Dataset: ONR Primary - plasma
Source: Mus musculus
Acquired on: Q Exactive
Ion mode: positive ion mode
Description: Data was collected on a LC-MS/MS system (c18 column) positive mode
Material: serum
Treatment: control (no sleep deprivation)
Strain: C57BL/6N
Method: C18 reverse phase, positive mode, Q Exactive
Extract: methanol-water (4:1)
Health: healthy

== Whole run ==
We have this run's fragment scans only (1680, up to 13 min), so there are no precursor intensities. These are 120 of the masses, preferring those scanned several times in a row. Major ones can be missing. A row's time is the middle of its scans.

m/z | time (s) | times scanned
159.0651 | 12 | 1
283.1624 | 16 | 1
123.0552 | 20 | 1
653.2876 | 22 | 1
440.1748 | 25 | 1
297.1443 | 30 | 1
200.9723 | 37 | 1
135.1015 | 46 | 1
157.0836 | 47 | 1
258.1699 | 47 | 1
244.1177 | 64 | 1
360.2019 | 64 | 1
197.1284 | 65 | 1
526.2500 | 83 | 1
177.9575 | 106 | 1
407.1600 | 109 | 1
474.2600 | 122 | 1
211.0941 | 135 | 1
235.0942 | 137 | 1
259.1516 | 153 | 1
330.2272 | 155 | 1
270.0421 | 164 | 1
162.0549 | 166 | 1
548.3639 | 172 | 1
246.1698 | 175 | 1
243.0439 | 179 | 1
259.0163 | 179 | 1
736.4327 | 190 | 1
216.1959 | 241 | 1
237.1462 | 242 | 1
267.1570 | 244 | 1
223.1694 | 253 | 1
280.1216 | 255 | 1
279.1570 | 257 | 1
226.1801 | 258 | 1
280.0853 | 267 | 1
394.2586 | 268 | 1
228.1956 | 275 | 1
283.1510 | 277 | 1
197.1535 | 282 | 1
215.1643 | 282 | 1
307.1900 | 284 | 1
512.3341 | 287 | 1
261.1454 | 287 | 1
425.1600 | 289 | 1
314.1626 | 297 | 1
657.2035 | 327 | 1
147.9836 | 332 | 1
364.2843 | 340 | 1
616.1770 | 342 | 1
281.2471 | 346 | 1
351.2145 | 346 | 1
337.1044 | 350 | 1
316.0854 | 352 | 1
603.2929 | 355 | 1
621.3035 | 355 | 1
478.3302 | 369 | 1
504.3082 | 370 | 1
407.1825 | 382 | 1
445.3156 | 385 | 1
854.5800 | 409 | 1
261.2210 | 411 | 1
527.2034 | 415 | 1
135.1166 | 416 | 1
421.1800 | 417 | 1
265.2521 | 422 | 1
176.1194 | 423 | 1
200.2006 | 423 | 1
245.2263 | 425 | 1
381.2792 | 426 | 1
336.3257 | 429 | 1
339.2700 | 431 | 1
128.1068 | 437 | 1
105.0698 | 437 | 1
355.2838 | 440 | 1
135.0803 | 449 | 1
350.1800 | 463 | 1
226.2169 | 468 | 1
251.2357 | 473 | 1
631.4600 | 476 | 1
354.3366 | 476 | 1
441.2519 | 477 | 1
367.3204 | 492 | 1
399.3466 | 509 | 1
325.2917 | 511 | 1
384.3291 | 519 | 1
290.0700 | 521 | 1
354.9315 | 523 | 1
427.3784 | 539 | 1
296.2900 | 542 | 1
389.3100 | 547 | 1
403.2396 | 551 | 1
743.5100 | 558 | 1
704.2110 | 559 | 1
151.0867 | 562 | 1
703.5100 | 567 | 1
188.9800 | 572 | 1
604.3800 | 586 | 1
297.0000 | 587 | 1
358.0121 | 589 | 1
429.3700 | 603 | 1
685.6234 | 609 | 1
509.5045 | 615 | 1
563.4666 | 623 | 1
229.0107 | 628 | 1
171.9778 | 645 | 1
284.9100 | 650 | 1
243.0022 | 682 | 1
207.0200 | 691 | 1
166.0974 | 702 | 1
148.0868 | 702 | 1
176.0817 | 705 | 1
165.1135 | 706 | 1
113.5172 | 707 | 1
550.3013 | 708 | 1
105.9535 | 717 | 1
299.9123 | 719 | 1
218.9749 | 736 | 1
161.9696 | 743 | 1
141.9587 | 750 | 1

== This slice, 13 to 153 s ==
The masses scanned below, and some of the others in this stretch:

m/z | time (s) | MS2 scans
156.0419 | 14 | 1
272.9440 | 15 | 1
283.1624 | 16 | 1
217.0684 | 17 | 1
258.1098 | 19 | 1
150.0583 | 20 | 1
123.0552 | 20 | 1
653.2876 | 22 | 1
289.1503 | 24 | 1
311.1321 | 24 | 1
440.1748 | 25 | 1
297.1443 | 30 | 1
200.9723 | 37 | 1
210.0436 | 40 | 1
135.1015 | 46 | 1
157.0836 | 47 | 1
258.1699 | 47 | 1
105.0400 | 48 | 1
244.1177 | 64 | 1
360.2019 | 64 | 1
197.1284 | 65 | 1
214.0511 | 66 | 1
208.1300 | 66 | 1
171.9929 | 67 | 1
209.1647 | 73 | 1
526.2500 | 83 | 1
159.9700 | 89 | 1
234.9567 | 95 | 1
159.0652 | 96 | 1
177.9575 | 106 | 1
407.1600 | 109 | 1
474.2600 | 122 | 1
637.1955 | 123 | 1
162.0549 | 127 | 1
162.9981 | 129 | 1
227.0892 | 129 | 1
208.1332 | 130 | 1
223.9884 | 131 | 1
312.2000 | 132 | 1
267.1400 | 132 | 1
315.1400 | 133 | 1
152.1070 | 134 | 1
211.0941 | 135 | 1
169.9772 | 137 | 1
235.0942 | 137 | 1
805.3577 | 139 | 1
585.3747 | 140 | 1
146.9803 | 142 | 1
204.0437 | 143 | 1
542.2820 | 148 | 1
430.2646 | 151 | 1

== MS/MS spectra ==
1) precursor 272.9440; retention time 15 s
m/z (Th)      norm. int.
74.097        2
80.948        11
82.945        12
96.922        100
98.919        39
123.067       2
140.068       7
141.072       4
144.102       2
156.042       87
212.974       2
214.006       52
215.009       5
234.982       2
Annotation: Reads as inorganic or metal-containing ion. (p = 0.80)

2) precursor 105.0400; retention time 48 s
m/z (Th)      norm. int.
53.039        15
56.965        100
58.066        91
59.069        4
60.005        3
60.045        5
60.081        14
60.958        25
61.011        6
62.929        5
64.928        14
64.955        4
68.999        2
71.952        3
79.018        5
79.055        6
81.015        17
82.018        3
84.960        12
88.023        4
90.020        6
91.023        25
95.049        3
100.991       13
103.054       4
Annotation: No confident formula. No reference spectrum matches.

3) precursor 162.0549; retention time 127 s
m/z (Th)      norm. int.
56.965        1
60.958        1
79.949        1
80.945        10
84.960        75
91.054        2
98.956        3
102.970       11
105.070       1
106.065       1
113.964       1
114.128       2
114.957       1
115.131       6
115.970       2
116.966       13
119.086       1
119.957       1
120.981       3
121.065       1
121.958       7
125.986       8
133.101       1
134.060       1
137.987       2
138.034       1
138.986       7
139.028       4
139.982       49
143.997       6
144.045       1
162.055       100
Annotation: Reads as magnesium adduct ion (MgC3H12N3OS+). (p = 0.56)

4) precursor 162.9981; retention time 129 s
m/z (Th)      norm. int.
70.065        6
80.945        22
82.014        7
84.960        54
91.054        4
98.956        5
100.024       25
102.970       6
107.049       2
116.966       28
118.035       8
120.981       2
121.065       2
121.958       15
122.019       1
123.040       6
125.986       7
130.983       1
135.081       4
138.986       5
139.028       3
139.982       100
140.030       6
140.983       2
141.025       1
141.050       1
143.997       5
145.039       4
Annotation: Reads as inorganic or metal-containing ion. (p = 0.80)

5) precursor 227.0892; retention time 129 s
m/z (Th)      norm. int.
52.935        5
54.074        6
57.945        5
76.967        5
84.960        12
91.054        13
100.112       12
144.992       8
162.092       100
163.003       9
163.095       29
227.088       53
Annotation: By mass alone: 91.054 C7H7+. No confident formula. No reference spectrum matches.

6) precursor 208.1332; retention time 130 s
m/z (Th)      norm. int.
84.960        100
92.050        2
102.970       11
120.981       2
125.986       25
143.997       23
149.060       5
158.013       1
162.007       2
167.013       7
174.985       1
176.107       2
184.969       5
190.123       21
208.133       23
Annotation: Tentative composition C12H18NO2+. This ion alone may not settle the call. Some main peaks are unassigned, so the spectrum may be mixed.

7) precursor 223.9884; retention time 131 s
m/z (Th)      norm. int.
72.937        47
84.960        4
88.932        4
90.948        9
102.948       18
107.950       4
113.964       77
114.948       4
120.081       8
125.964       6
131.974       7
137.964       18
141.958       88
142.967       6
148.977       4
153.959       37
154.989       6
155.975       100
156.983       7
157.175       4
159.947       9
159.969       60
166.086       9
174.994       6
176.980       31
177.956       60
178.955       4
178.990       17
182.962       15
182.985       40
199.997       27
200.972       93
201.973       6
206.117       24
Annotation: Reads as inorganic or metal-containing ion. (p = 0.80)

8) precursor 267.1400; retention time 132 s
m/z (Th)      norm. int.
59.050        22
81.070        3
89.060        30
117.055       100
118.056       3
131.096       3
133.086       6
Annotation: By mass alone: 89.060 C4H9O2+, 59.050 C3H7O+. No confident formula. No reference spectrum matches.

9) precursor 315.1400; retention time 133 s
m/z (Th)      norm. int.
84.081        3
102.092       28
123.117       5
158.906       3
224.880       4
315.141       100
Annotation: By mass alone: 123.117 C9H15+, 102.092 C5H12NO+, 84.081 C5H10N+. No confident formula. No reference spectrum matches.

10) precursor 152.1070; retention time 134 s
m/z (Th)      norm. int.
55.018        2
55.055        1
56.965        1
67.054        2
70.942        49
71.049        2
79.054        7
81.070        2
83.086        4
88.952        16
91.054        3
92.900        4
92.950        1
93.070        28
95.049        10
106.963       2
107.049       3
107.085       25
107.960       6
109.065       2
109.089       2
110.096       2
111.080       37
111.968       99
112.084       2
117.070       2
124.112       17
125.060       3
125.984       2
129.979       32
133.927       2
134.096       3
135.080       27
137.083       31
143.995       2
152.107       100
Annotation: Composition C9H14NO+; not identified further.

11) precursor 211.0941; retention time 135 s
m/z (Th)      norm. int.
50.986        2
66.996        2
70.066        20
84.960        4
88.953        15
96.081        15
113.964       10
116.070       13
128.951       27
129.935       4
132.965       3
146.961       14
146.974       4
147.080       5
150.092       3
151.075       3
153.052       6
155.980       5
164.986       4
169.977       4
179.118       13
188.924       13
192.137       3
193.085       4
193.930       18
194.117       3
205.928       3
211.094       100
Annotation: Reads as inorganic or metal-containing ion. A better scan would help confirm this. (p = 0.78)

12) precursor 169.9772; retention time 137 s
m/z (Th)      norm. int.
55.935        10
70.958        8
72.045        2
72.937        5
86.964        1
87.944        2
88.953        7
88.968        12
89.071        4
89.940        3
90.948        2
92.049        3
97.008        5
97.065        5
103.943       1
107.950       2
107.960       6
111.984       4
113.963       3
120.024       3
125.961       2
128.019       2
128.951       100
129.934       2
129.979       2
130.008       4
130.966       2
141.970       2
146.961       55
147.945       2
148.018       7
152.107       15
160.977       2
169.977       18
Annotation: Reads as inorganic or metal-containing ion. (p = 0.80)

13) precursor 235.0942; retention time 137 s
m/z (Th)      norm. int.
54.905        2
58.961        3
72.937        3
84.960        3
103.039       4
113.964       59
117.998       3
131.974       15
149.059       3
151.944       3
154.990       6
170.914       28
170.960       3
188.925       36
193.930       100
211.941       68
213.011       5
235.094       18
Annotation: Reads as inorganic or metal-containing ion. (p = 0.80)

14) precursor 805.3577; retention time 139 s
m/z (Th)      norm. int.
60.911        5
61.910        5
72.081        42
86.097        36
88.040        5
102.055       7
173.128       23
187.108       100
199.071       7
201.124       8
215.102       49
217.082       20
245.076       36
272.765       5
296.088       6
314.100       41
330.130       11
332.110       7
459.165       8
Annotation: C32H53N8O16+; most likely C32H52N8O16 as [M+H]+. No structure assigned. (p = 0.72).
Peak assignments: 332.110 C13H14N7O4+ | 314.100 C13H12N7O3+ | 296.088 C12H14N3O6+ | 245.076 C7H11N5O5+• | 215.102 C9H15N2O4+ | 201.124 C9H17N2O3+ | 199.071 C8H11N2O4+ | 187.108 C8H15N2O3+ | 173.128 C8H17N2O2+ | 102.055 C4H8NO2+ | 88.040 C3H6NO2+ | 86.097 C5H12N+ | 72.081 C4H10N+

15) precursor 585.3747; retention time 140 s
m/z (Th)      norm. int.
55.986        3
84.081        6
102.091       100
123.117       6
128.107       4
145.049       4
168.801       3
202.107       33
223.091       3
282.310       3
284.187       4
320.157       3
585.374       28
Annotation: Tentative composition C30H53N2O9+. (p = 0.69).
Peak assignments: 585.374 C30H53N2O9+ precursor | 202.107 C9H16NO4+ | 145.049 C6H9O4+ | 128.107 C7H14NO+ | 123.117 C9H15+ | 102.091 C5H12NO+ | 84.081 C5H10N+
Chance of each structure for C30H52N2O9 [M+H]+: CC1(C)CC(OC(=O)CCC(=O)OC2CC(C)(C)N(CCOC(=O)CCC(=O)O)C(C)(C)C2)CC(C)(C)N1CCO (in silico), p=0.10 | not listed, p=0.90

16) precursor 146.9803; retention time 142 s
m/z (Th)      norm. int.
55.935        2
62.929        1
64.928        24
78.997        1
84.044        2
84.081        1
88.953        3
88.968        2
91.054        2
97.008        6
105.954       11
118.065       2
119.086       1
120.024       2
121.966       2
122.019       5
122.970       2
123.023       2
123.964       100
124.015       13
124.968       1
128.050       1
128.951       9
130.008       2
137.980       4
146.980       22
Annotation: Reads as inorganic or metal-containing ion. A better scan would help confirm this. (p = 0.69)

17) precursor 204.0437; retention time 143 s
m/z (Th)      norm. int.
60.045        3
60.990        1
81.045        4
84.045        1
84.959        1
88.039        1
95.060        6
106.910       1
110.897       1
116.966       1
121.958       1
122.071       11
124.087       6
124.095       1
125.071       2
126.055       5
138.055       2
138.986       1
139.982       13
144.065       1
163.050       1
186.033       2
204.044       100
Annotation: C6H10N3O3S+; most likely C6H9N3O3S as [M+H]+. No structure assigned. (p = 0.83).
Peak assignments: 204.044 C6H10N3O3S+ precursor | 186.033 C6H8N3O2S+ | 144.065 C6H10NO3+ | 126.055 C6H8NO2+ | 125.071 C6H9N2O+ | 124.087 C6H10N3+ | 122.071 C6H8N3+ | 95.060 C5H7N2+ | 88.039 C3H6NO2+ | 84.045 C4H6NO+ | 81.045 C4H5N2+ | 60.045 C2H6NO+
Chance of each structure for C6H9N3O3S [M+H]+: (4-amino-2-methylpyrimidin-5-yl)methanesulfonic acid, Cc1ncc(CS(=O)(=O)O)c(N)n1, p=0.06 | (4,6-dimethylpyrimidin-2-yl)sulfamic acid, Cc1cc(C)nc(NS(=O)(=O)O)n1, p=0.06 | not listed, p=0.88

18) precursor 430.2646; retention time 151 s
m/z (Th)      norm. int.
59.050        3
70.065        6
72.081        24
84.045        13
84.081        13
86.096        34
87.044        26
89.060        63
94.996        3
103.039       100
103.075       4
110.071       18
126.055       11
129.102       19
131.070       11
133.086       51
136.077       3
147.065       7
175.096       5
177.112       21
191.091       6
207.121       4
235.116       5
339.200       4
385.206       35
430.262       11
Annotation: Composition C18H40NO10+; not identified further. (p = 0.97).
Peak assignments: 430.262 C18H40NO10+ precursor | 385.206 C16H33O10+ | 191.091 C8H15O5+ | 177.112 C8H17O4+ | 175.096 C8H15O4+ | 147.065 C6H11O4+ | 133.086 C6H13O3+ | 131.070 C6H11O3+ | 103.039 C4H7O3+ | 89.060 C4H9O2+ | 87.044 C4H7O2+

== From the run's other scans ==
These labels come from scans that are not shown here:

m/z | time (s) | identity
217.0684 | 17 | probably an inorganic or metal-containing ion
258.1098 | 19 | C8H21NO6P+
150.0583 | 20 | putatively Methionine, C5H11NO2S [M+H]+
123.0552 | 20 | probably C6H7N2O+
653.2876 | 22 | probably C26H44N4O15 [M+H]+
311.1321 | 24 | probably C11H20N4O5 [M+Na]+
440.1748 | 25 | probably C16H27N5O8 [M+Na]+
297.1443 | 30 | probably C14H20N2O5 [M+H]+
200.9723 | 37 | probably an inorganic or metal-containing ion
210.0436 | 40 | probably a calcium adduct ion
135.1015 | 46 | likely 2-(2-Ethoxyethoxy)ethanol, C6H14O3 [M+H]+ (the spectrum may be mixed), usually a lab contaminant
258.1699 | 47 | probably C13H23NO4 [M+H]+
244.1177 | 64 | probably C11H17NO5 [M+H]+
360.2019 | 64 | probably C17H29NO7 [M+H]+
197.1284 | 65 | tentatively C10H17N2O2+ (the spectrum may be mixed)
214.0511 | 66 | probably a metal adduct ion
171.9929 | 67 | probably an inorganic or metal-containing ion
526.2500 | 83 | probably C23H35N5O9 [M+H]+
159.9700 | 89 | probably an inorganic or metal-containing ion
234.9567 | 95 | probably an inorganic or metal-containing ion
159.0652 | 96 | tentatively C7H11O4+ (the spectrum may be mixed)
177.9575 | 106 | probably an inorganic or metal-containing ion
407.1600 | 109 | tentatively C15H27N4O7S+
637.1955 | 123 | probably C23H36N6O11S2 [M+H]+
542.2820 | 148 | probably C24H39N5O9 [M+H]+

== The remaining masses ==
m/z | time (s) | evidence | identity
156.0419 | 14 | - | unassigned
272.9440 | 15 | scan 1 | probably an inorganic or metal-containing ion
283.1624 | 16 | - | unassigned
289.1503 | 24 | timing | probably [M+H]+ of the molecule that gives 311.1321 (C11H20N4O5)
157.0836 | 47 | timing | probably [M+Na]+ of the molecule that gives 135.1015 (likely 2-(2-Ethoxyethoxy)ethanol), usually a lab contaminant
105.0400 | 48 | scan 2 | unassigned
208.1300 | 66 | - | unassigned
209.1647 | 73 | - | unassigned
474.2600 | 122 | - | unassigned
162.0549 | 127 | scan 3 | probably a magnesium adduct ion
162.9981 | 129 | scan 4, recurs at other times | probably an inorganic or metal-containing ion (perhaps background, or a peak's tail)
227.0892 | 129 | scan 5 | unassigned
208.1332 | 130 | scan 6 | tentatively C12H18NO2+ (the spectrum may be mixed)
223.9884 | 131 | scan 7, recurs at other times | probably an inorganic or metal-containing ion (perhaps background, or a peak's tail)
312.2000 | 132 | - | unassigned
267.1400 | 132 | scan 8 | unassigned
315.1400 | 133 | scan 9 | unassigned
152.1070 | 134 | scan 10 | probably C9H14NO+
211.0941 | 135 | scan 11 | probably an inorganic or metal-containing ion
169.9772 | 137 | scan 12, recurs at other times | probably an inorganic or metal-containing ion (perhaps background, or a peak's tail)
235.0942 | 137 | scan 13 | probably an inorganic or metal-containing ion
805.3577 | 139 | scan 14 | probably C32H52N8O16 [M+H]+
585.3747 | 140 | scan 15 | tentatively C30H53N2O9+
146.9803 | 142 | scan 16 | probably an inorganic or metal-containing ion
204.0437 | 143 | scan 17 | probably C6H9N3O3S [M+H]+
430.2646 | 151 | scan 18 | C18H40NO10+

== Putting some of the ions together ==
- At 24 s, 2 masses probably come from one molecule, C11H20N4O5: 311.1321 [M+Na]+ and 289.1503 [M+H]+.
- At 46 s, 2 masses probably come from one molecule, likely 2-(2-Ethoxyethoxy)ethanol (C6H14O3), usually a lab contaminant: 135.1015 [M+H]+ and 157.0836 [M+Na]+.